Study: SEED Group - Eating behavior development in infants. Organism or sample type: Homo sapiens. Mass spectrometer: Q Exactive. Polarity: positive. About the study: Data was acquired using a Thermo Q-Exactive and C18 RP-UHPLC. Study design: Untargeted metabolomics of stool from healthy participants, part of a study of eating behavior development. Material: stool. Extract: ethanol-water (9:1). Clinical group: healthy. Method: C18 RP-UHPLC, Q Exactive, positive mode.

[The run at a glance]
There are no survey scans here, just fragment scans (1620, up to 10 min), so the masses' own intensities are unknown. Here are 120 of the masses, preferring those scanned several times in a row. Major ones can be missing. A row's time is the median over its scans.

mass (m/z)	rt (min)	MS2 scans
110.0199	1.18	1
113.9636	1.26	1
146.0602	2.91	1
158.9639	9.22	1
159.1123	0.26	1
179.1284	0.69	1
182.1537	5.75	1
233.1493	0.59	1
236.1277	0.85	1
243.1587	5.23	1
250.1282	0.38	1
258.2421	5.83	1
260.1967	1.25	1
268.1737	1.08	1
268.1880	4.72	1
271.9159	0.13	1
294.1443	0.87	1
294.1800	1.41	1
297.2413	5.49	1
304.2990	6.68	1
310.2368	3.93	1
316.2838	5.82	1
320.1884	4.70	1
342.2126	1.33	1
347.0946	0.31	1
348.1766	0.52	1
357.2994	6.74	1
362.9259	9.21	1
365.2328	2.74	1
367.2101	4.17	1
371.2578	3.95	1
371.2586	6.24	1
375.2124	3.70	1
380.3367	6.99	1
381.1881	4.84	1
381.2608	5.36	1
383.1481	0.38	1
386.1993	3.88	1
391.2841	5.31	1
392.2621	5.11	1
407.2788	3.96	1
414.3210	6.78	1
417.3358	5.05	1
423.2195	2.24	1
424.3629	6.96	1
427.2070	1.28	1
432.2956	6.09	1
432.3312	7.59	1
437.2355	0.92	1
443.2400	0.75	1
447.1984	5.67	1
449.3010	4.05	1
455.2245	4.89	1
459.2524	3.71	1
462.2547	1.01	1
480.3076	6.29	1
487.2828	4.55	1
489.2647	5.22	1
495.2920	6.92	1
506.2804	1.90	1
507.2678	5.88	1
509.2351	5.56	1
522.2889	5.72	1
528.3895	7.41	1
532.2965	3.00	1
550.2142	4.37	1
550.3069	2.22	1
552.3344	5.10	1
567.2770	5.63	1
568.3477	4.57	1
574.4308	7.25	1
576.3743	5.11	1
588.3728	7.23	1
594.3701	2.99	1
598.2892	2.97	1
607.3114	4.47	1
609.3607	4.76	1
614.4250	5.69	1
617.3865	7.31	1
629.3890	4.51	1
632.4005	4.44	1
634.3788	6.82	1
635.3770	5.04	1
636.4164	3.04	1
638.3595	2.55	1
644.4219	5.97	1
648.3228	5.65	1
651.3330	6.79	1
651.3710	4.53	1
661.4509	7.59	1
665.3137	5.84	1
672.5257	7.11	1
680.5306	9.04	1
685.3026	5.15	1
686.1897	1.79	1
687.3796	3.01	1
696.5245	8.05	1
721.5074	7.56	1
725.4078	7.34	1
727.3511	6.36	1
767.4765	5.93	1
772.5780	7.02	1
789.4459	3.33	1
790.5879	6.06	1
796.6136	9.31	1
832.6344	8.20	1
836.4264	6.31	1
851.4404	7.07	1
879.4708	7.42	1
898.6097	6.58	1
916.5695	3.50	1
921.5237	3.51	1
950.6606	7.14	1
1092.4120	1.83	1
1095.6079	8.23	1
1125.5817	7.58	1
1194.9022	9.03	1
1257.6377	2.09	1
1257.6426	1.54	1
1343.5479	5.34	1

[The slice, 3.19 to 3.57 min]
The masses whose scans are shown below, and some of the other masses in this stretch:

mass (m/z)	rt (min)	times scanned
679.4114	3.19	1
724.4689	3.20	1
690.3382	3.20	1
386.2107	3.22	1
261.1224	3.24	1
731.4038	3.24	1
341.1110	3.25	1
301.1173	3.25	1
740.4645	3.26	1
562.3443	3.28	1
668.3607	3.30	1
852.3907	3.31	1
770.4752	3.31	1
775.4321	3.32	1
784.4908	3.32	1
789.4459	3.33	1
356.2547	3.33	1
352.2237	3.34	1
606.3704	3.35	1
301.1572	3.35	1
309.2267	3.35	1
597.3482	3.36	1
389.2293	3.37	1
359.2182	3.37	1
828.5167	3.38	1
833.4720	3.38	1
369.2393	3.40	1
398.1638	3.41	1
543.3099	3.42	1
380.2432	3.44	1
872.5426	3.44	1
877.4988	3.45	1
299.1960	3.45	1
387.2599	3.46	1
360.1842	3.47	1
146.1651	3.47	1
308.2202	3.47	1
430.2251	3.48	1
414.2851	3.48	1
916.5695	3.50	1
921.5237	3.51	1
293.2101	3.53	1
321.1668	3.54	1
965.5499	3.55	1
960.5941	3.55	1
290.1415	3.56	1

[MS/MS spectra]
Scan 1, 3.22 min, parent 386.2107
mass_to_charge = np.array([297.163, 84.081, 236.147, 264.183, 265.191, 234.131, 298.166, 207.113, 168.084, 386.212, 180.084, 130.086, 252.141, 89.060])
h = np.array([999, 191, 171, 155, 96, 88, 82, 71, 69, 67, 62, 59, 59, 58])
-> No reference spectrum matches. Ranked ion formulas (unconfirmed): C18H32N3O4S+ 0.19. Fragments with one fitting formula: 89.060 C4H9O2+, 84.081 C5H10N+. Commonly read as 84.081 (lysine or pipecolate immonium), though other structures fit.

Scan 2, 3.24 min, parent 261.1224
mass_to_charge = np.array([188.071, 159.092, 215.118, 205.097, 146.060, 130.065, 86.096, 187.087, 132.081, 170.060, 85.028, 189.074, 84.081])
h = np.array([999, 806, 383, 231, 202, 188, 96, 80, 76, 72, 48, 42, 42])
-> C14H17N2O3+; most likely C14H16N2O3 as [M+H]+. No structure assigned. Estimated probability 0.99.
Candidates for C14H16N2O3 [M+H]+, with the chance of each: 3-(1H-indol-3-yl)-2-(propanoylamino)propanoic acid, CCC(=O)NC(Cc1c[nH]c2ccccc12)C(=O)O (in silico) 12% | none of these 88%
Fragment ions: 84.081 C5H10N+ | 85.028 C4H5O2+ | 86.096 C5H12N+ | 130.065 C9H8N+ | 132.081 C9H10N+ | 146.060 C9H8NO+ | 159.092 C10H11N2+ | 170.060 C11H8NO+ | 187.087 C11H11N2O+ | 188.071 C11H10NO2+ | 205.097 C11H13N2O2+ | 215.118 C13H15N2O+

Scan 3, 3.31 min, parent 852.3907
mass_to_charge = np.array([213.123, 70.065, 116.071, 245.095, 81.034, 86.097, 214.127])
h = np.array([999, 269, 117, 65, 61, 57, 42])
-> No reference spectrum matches. Formula: undetermined. Fragments with one fitting formula: 116.071 C5H10NO2+, 86.097 C5H12N+, 81.034 C5H5O+, 70.065 C4H8N+. Commonly read as 70.065 (proline immonium), though other structures fit.

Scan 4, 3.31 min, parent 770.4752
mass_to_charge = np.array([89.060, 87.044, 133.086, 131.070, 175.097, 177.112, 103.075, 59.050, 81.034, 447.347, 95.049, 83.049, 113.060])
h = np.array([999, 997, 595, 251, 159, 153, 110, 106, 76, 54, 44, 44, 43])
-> Ion formula probably C33H72NO18+. Estimated probability 0.62.
Fragment ions: 59.050 C3H7O+ | 81.034 C5H5O+ | 83.049 C5H7O+ | 87.044 C4H7O2+ | 89.060 C4H9O2+ | 95.049 C6H7O+ | 103.075 C5H11O2+ | 113.060 C6H9O2+ | 131.070 C6H11O3+ | 175.097 C8H15O4+ | 177.112 C8H17O4+

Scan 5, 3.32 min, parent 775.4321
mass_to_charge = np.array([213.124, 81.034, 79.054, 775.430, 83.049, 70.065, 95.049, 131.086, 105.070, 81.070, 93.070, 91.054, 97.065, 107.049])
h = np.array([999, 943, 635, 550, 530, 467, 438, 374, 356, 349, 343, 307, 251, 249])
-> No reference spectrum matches. Formula: undetermined. Fragments with one fitting formula: 131.086 C10H11+, 105.070 C8H9+, 93.070 C7H9+, 91.054 C7H7+, 83.049 C5H7O+, 81.070 C6H9+, 81.034 C5H5O+, 79.054 C6H7+, 70.065 C4H8N+. Commonly read as 91.054 (benzyl or tropylium), 70.065 (proline immonium), though other structures fit.

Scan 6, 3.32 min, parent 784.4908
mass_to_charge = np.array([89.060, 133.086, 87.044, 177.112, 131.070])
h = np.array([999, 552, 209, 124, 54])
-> Likely HO-PEG17-OH, OCCOCCOCCOCCOCCOCCOCCOCCOCCOCCOCCOCCOCCOCCOCCOCCOCCO (C34H70O18, [M+NH4]+). Estimated probability 0.87. Likely class: Organooxygen compounds.
Candidates for C34H70O18 [M+NH4]+, with the chance of each: HO-PEG17-OH, OCCOCCOCCOCCOCCOCCOCCOCCOCCOCCOCCOCCOCCOCCOCCOCCOCCO 87% | none of these 13%
Fragment ions: 87.044 C4H7O2+ | 89.060 C4H9O2+ (piece *CCOCCO) | 131.070 C6H11O3+ | 177.112 C8H17O4+ (piece *CCOCCOCCOCCO)

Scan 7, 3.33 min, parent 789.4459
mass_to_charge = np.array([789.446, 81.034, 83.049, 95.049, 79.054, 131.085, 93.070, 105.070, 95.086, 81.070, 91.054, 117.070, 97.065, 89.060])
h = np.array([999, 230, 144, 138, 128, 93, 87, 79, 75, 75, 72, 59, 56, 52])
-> Appears at about the same time as scan 6, and the two masses fit one molecule, C34H70O18, as [M+NH4]+ there and [M+Na]+ here. Likely HO-PEG17-OH, OCCOCCOCCOCCOCCOCCOCCOCCOCCOCCOCCOCCOCCOCCOCCOCCOCCO (C34H70O18, [M+Na]+). This ion alone may not settle the call. Estimated probability 0.74.
Fragment ions: 79.054 C6H7+ | 81.034 C5H5O+ | 81.070 C6H9+ | 83.049 C5H7O+ | 89.060 C4H9O2+ (piece *CCOCCO) | 91.054 C7H7+ | 93.070 C7H9+ | 95.049 C6H7O+ | 95.086 C7H11+ | 97.065 C6H9O+ | 105.070 C8H9+ | 117.070 C9H9+ | 131.085 C10H11+ | 789.446 precursor

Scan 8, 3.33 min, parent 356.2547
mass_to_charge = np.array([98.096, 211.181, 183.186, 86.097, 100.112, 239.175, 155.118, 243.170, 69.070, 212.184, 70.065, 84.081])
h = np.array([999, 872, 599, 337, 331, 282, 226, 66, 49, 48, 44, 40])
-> Ion formula probably C18H34N3O4+. Estimated probability 0.70.
Fragment ions: 69.070 C5H9+ | 70.065 C4H8N+ | 84.081 C5H10N+ | 86.097 C5H12N+ | 98.096 C6H12N+ | 100.112 C6H14N+ | 155.118 C8H15N2O+ | 183.186 C11H23N2+ | 211.181 C12H23N2O+ | 239.175 C13H23N2O2+ | 243.170 C12H23N2O3+

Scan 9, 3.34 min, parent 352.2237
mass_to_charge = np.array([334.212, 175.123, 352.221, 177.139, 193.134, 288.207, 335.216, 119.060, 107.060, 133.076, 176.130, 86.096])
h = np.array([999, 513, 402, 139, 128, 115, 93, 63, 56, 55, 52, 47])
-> C18H30N3O4+; most likely C18H29N3O4 as [M+H]+. No structure assigned. Estimated probability 0.90. Likely class: Carboxylic acids and derivatives.
Fragment ions: 86.096 C5H12N+ | 107.060 C6H7N2+ | 119.060 C7H7N2+ | 175.123 C11H15N2+ | 177.139 C11H17N2+ | 193.134 C11H17N2O+ | 288.207 C17H26N3O+ | 334.212 C18H28N3O3+ | 352.221 precursor

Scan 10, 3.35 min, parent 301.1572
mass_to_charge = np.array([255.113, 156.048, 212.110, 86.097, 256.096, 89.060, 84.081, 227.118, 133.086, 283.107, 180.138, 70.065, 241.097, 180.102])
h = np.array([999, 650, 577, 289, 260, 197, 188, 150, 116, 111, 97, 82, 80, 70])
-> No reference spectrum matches. Formula: undetermined. Fragments with one fitting formula: 89.060 C4H9O2+, 86.097 C5H12N+, 84.081 C5H10N+, 70.065 C4H8N+. Commonly read as 89.060 (polyethylene glycol unit), 86.097 (leucine or isoleucine immonium), 84.081 (lysine or pipecolate immonium), though other structures fit.

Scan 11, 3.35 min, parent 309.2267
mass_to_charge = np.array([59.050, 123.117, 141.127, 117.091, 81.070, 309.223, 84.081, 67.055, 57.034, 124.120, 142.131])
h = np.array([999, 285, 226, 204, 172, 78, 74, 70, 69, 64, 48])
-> C15H33O6+; most likely C15H32O6 as [M+H]+. No structure assigned. A better scan would help confirm this. Estimated probability 0.83.
Fragment ions: 57.034 C3H5O+ | 59.050 C3H7O+ | 67.055 C5H7+ | 81.070 C6H9+ | 117.091 C6H13O2+ | 123.117 C9H15+ | 141.127 C9H17O+

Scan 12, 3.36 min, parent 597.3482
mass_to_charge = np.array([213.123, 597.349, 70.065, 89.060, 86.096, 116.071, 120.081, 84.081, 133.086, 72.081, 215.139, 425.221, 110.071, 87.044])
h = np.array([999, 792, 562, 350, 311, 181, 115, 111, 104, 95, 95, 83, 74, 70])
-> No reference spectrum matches. Formula: undetermined. Fragments with one fitting formula: 120.081 C8H10N+, 116.071 C5H10NO2+, 89.060 C4H9O2+, 87.044 C4H7O2+, 86.096 C5H12N+, 84.081 C5H10N+, 72.081 C4H10N+, 70.065 C4H8N+. Commonly read as 89.060 (polyethylene glycol unit), 86.096 (leucine or isoleucine immonium), 70.065 (proline immonium), though other structures fit.

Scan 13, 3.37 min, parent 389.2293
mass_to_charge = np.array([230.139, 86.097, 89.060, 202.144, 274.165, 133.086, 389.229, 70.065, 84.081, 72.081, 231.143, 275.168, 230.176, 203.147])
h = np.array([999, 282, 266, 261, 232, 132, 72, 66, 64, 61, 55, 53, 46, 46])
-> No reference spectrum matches. Ranked ion formulas (unconfirmed): C18H33N2O7+ 0.34. Fragments with one fitting formula: 89.060 C4H9O2+, 86.097 C5H12N+, 84.081 C5H10N+, 72.081 C4H10N+, 70.065 C4H8N+. Commonly read as 89.060 (polyethylene glycol unit), 86.097 (leucine or isoleucine immonium), though other structures fit.

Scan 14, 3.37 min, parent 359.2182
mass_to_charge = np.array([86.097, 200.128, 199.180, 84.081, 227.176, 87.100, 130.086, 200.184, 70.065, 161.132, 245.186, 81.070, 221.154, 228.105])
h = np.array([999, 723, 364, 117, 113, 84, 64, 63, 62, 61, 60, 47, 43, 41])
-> Ion formula probably C17H31N2O6+. Estimated probability 0.55.
Fragment ions: 70.065 C4H8N+ | 81.070 C6H9+ | 84.081 C5H10N+ | 86.097 C5H12N+ | 130.086 C6H12NO2+ | 161.132 C12H17+ | 199.180 C11H23N2O+ | 200.128 C10H18NO3+ | 221.154 C14H21O2+ | 227.176 C12H23N2O2+ | 245.186 C12H25N2O3+

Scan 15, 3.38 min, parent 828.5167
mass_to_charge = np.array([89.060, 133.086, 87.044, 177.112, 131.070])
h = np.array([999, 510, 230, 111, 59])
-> Likely OCCOCCOCCOCCOCCOCCOCCOCCOCCOCCOCCOCCOCCOCCOCCOCCOCCOCCO (C36H74O19, [M+NH4]+). Estimated probability 0.70. Likely class: Organooxygen compounds.
Candidates for C36H74O19 [M+NH4]+, with the chance of each: OCCOCCOCCOCCOCCOCCOCCOCCOCCOCCOCCOCCOCCOCCOCCOCCOCCOCCO 70% | none of these 30%
Fragment ions: 87.044 C4H7O2+ | 89.060 C4H9O2+ (piece *CCOCCO) | 131.070 C6H11O3+ | 177.112 C8H17O4+ (piece *CCOCCOCCOCCO)

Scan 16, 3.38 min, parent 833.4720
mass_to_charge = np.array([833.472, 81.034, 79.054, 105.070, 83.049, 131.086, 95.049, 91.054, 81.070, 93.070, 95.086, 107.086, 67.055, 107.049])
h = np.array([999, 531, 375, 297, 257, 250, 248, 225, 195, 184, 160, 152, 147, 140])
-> Comes out with scan 15, and together they fit one molecule, C36H74O19, as [M+NH4]+ there and [M+Na]+ here. [M+Na]+ of C36H74O19; best candidate, uncertain: OCCOCCOCCOCCOCCOCCOCCOCCOCCOCCOCCOCCOCCOCCOCCOCCOCCOCCO. Estimated probability 0.64. Likely class: Organooxygen compounds. This ion alone may not settle the call.
Fragment ions: 67.055 C5H7+ | 79.054 C6H7+ | 81.034 C5H5O+ | 81.070 C6H9+ | 83.049 C5H7O+ | 91.054 C7H7+ | 93.070 C7H9+ | 95.049 C6H7O+ | 95.086 C7H11+ | 105.070 C8H9+ | 107.049 C7H7O+ | 107.086 C8H11+ | 131.086 C10H11+ | 833.472 precursor

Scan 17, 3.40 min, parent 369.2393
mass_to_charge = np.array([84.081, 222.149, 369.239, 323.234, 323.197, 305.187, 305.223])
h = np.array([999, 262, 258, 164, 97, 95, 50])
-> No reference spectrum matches. Ranked ion formulas (unconfirmed): C19H33N2O5+ 0.78. The first would be C19H32N2O5 as [M+H]+. Under C19H33N2O5+: fragments: 323.234 C18H31N2O3+, 323.197 C17H27N2O4+, 305.223 C18H29N2O2+, 305.187 C17H25N2O3+, 222.149 C13H20NO2+, 84.081 C5H10N+. Precursor loses CH2O2 to 323.234.

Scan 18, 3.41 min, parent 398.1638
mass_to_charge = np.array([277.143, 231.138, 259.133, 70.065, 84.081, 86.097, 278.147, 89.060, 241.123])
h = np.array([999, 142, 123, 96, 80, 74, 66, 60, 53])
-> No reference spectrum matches. Formula: undetermined. Fragments with one fitting formula: 89.060 C4H9O2+, 86.097 C5H12N+, 84.081 C5H10N+, 70.065 C4H8N+.

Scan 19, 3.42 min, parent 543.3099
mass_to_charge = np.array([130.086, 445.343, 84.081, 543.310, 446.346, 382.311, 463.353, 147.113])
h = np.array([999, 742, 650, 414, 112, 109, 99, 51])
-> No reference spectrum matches. Formula: undetermined. Fragments with one fitting formula: 147.113 C6H15N2O2+, 84.081 C5H10N+. Commonly read as 84.081 (lysine or pipecolate immonium), though other structures fit.

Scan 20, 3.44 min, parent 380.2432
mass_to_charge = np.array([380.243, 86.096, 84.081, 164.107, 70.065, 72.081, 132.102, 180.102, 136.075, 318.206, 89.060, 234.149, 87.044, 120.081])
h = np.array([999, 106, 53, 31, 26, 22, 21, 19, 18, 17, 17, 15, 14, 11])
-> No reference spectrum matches. Ranked ion formulas (unconfirmed): C21H34NO5+ 0.57. Under C21H34NO5+: fragment formulas: 318.206 C19H28NO3+, 234.149 C14H20NO2+, 180.102 C10H14NO2+, 164.107 C10H14NO+, 136.075 C8H10NO+, 132.102 C6H14NO2+, 120.081 C8H10N+, 87.044 C4H7O2+, 86.096 C5H12N+, 84.081 C5H10N+, 72.081 C4H10N+, 70.065 C4H8N+.

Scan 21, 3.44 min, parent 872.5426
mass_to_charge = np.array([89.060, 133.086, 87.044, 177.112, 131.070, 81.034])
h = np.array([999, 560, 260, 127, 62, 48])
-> Likely OCCOCCOCCOCCOCCOCCOCCOCCOCCOCCOCCOCCOCCOCCOCCOCCOCCOCCOCCO (C38H78O20, [M+NH4]+). Estimated probability 0.72.
Candidates for C38H78O20 [M+NH4]+, with the chance of each: OCCOCCOCCOCCOCCOCCOCCOCCOCCOCCOCCOCCOCCOCCOCCOCCOCCOCCOCCO 72% | none of these 28%
Fragment ions: 81.034 C5H5O+ | 87.044 C4H7O2+ | 89.060 C4H9O2+ (piece *CCOCCO) | 131.070 C6H11O3+ | 177.112 C8H17O4+ (piece *CCOCCOCCOCCO)

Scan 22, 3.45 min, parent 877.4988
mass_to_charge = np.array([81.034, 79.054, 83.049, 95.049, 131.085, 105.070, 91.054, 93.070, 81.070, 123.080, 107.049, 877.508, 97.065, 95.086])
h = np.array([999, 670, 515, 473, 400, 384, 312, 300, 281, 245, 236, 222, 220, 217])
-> Elutes with scan 21, and the two masses fit one molecule, C38H78O20, as [M+NH4]+ there and [M+Na]+ here. Going by this scan only: Ion formula probably C40H77O20+. This ion alone may not settle the call. Estimated probability 0.54.
Fragment ions: 79.054 C6H7+ | 81.034 C5H5O+ | 81.070 C6H9+ | 83.049 C5H7O+ | 91.054 C7H7+ | 93.070 C7H9+ | 95.049 C6H7O+ | 95.086 C7H11+ | 97.065 C6H9O+ | 105.070 C8H9+ | 107.049 C7H7O+ | 123.080 C8H11O+ | 131.085 C10H11+ | 877.508 precursor

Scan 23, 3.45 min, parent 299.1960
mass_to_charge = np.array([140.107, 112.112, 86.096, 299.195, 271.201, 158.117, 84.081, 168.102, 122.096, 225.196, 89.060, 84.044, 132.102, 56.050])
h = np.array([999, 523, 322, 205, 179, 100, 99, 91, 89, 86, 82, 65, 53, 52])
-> The ion is C15H27N2O4+. Estimated probability 0.98.
Fragment ions: 56.050 C3H6N+ | 84.044 C4H6NO+ | 84.081 C5H10N+ | 86.096 C5H12N+ | 112.112 C7H14N+ | 122.096 C8H12N+ | 132.102 C6H14NO2+ | 140.107 C8H14NO+ | 158.117 C8H16NO2+ | 168.102 C9H14NO2+ | 225.196 C13H25N2O+ | 271.201 C14H27N2O3+ | 299.195 precursor

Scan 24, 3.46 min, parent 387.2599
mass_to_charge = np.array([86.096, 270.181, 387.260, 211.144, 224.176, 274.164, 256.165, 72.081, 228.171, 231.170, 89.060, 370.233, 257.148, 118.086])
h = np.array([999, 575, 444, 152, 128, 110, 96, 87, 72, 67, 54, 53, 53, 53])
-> C18H35N4O5+; most likely C18H34N4O5 as [M+H]+. No structure assigned. Estimated probability 0.99.
Fragment ions: 72.081 C4H10N+ | 86.096 C5H12N+ | 118.086 C5H12NO2+ | 211.144 C11H19N2O2+ | 224.176 C12H22N3O+ | 228.171 C11H22N3O2+ | 231.170 C11H23N2O3+ | 256.165 C12H22N3O3+ | 257.148 C12H21N2O4+ | 270.181 C13H24N3O3+ | 274.164 C13H24NO5+ | 370.233 C18H32N3O5+ | 387.260 precursor

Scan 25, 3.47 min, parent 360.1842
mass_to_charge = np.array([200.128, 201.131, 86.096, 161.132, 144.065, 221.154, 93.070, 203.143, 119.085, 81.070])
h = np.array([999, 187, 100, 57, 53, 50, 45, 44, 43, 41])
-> C17H30NO5S+; most likely C17H29NO5S as [M+H]+. No structure assigned. A better scan would help confirm this. Estimated probability 0.82.
Fragment ions: 81.070 C6H9+ | 86.096 C5H12N+ | 93.070 C7H9+ | 119.085 C9H11+ | 144.065 C6H10NO3+ | 161.132 C12H17+ | 200.128 C10H18NO3+ | 203.143 C14H19O+ | 221.154 C14H21O2+

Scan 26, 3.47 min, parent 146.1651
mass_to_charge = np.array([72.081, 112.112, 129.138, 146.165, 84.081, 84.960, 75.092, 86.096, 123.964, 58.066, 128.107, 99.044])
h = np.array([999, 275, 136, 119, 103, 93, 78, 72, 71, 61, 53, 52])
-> Likely spermidine, NCCCCNCCCN (C7H19N3, [M+H]+). Estimated probability 0.80.
Candidates for C7H19N3 [M+H]+, with the chance of each: spermidine, NCCCCNCCCN 80% | none of these 20%
Fragment ions: 58.066 C3H8N+ | 72.081 C4H10N+ (piece *CCCCN) | 75.092 C3H11N2+ | 86.096 C5H12N+ | 129.138 C7H17N2+ | 146.165 precursor

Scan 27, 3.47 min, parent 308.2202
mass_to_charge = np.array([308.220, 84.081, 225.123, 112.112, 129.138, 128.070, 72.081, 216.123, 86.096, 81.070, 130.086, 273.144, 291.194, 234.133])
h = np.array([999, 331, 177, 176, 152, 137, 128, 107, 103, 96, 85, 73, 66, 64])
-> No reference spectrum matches. Formula: undetermined. Precursor loses NH3 to 291.194. Fragments with one fitting formula: 129.138 C7H17N2+, 112.112 C7H14N+, 86.096 C5H12N+, 84.081 C5H10N+, 81.070 C6H9+, 72.081 C4H10N+. Commonly read as 86.096 (leucine or isoleucine immonium), 84.081 (lysine or pipecolate immonium), though other structures fit.

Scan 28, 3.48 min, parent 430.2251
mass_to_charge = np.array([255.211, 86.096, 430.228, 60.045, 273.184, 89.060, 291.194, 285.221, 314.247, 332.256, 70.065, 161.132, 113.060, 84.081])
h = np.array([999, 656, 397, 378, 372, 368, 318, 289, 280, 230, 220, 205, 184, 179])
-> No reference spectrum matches. Ranked ion formulas (unconfirmed): C21H36NO6S+ 0.50. Under C21H36NO6S+: peaks explained: 291.194 C18H27O3+, 285.221 C20H29O+, 273.184 C18H25O2+, 255.211 C19H27+, 161.132 C12H17+, 113.060 C6H9O2+, 86.096 C5H12N+, 84.081 C5H10N+, 70.065 C4H8N+, 60.045 C2H6NO+.

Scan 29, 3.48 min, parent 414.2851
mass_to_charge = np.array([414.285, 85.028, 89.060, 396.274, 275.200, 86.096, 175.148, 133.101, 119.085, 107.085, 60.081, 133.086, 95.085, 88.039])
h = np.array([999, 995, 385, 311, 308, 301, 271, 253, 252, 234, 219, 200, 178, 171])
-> acylcarnitine; CAR 15:2;O2; C22H39NO6; [M+H]+.
Fragment ions: 60.081 C3H10N+ | 85.028 C4H5O2+ | 86.096 C5H12N+ | 88.039 C3H6NO2+ | 95.085 C7H11+ | 107.085 C8H11+ | 119.085 C9H11+ | 175.148 C13H19+ | 396.274 C22H38NO5+ | 414.285 precursor

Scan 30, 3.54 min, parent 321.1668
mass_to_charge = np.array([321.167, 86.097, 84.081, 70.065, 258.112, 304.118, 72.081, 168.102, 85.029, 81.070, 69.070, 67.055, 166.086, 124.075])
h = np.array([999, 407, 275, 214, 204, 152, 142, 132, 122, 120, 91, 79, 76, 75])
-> Ion formula probably C13H25N2O7+. The call may need more than this one scan. Estimated probability 0.73.
Fragment ions: 67.055 C5H7+ | 69.070 C5H9+ | 70.065 C4H8N+ | 72.081 C4H10N+ | 81.070 C6H9+ | 84.081 C5H10N+ | 85.029 C4H5O2+ | 86.097 C5H12N+ | 124.075 C7H10NO+ | 166.086 C9H12NO2+ | 168.102 C9H14NO2+ | 321.167 precursor

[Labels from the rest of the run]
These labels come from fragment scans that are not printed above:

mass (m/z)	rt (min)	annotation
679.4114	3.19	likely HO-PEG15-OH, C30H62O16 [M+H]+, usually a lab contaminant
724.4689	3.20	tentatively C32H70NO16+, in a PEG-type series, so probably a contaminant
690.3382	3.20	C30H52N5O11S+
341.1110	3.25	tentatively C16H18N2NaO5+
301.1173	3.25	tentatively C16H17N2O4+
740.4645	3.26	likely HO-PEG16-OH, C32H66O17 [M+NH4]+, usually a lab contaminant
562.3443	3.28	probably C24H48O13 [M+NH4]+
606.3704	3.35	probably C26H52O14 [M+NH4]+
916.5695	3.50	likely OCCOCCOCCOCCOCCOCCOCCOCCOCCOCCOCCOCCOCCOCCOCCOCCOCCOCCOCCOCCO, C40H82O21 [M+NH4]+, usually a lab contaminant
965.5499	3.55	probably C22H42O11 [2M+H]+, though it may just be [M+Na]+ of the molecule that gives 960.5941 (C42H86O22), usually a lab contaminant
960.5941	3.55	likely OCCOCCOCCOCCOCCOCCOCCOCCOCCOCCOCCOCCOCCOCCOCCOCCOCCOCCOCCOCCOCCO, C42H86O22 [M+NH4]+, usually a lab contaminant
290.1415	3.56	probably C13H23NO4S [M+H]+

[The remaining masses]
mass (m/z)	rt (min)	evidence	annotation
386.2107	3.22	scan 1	unassigned
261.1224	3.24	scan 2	probably C14H16N2O3 [M+H]+
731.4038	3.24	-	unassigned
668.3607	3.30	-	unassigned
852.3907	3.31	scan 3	unassigned
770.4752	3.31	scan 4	tentatively C33H72NO18+, in a PEG-type series, so probably a contaminant
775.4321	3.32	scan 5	unassigned
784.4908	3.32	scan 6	likely HO-PEG17-OH, C34H70O18 [M+NH4]+, usually a lab contaminant
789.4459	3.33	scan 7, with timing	probably [M+Na]+ of the molecule that gives 784.4908 (likely HO-PEG17-OH), usually a lab contaminant
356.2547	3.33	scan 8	tentatively C18H34N3O4+
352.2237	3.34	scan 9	probably C18H29N3O4 [M+H]+
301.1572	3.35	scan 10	unassigned
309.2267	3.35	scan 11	probably C15H32O6 [M+H]+
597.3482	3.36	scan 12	unassigned
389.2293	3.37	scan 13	unassigned
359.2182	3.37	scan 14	tentatively C17H31N2O6+
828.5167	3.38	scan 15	likely OCCOCCOCCOCCOCCOCCOCCOCCOCCOCCOCCOCCOCCOCCOCCOCCOCCOCCO, C36H74O19 [M+NH4]+, usually a lab contaminant
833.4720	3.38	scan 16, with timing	probably [M+Na]+ of the molecule that gives 828.5167 (C36H74O19), usually a lab contaminant
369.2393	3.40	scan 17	unassigned
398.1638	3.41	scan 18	unassigned
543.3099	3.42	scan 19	unassigned
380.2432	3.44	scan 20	unassigned
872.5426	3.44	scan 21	likely OCCOCCOCCOCCOCCOCCOCCOCCOCCOCCOCCOCCOCCOCCOCCOCCOCCOCCOCCO, C38H78O20 [M+NH4]+, usually a lab contaminant
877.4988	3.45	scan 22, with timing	tentatively C40H77O20+, though it may just be [M+Na]+ of the molecule that gives 872.5426 (C38H78O20), usually a lab contaminant
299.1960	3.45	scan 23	C15H27N2O4+
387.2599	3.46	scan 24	probably C18H34N4O5 [M+H]+
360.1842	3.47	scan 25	probably C17H29NO5S [M+H]+
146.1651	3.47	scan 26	likely spermidine, C7H19N3 [M+H]+
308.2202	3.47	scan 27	unassigned
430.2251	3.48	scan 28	unassigned
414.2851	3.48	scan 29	CAR 15:2;O2, C22H39NO6 [M+H]+
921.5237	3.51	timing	probably [M+Na]+ of the molecule that gives 916.5695 (C40H82O21), usually a lab contaminant
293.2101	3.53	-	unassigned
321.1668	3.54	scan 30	tentatively C13H25N2O7+

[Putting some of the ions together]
- At 3.32 min, 2 masses probably come from one molecule, likely HO-PEG17-OH (C34H70O18), usually a lab contaminant: 784.4908 [M+NH4]+ and 789.4459 [M+Na]+.
- At 3.38 min, 2 masses probably come from one molecule, likely OCCOCCOCCOCCOCCOCCOCCOCCOCCOCCOCCOCCOCCOCCOCCOCCOCCOCCO (C36H74O19), usually a lab contaminant: 828.5167 [M+NH4]+ and 833.4720 [M+Na]+.
- At 3.50 min, 2 masses probably come from one molecule, likely OCCOCCOCCOCCOCCOCCOCCOCCOCCOCCOCCOCCOCCOCCOCCOCCOCCOCCOCCOCCO (C40H82O21), usually a lab contaminant: 916.5695 [M+NH4]+ and 921.5237 [M+Na]+.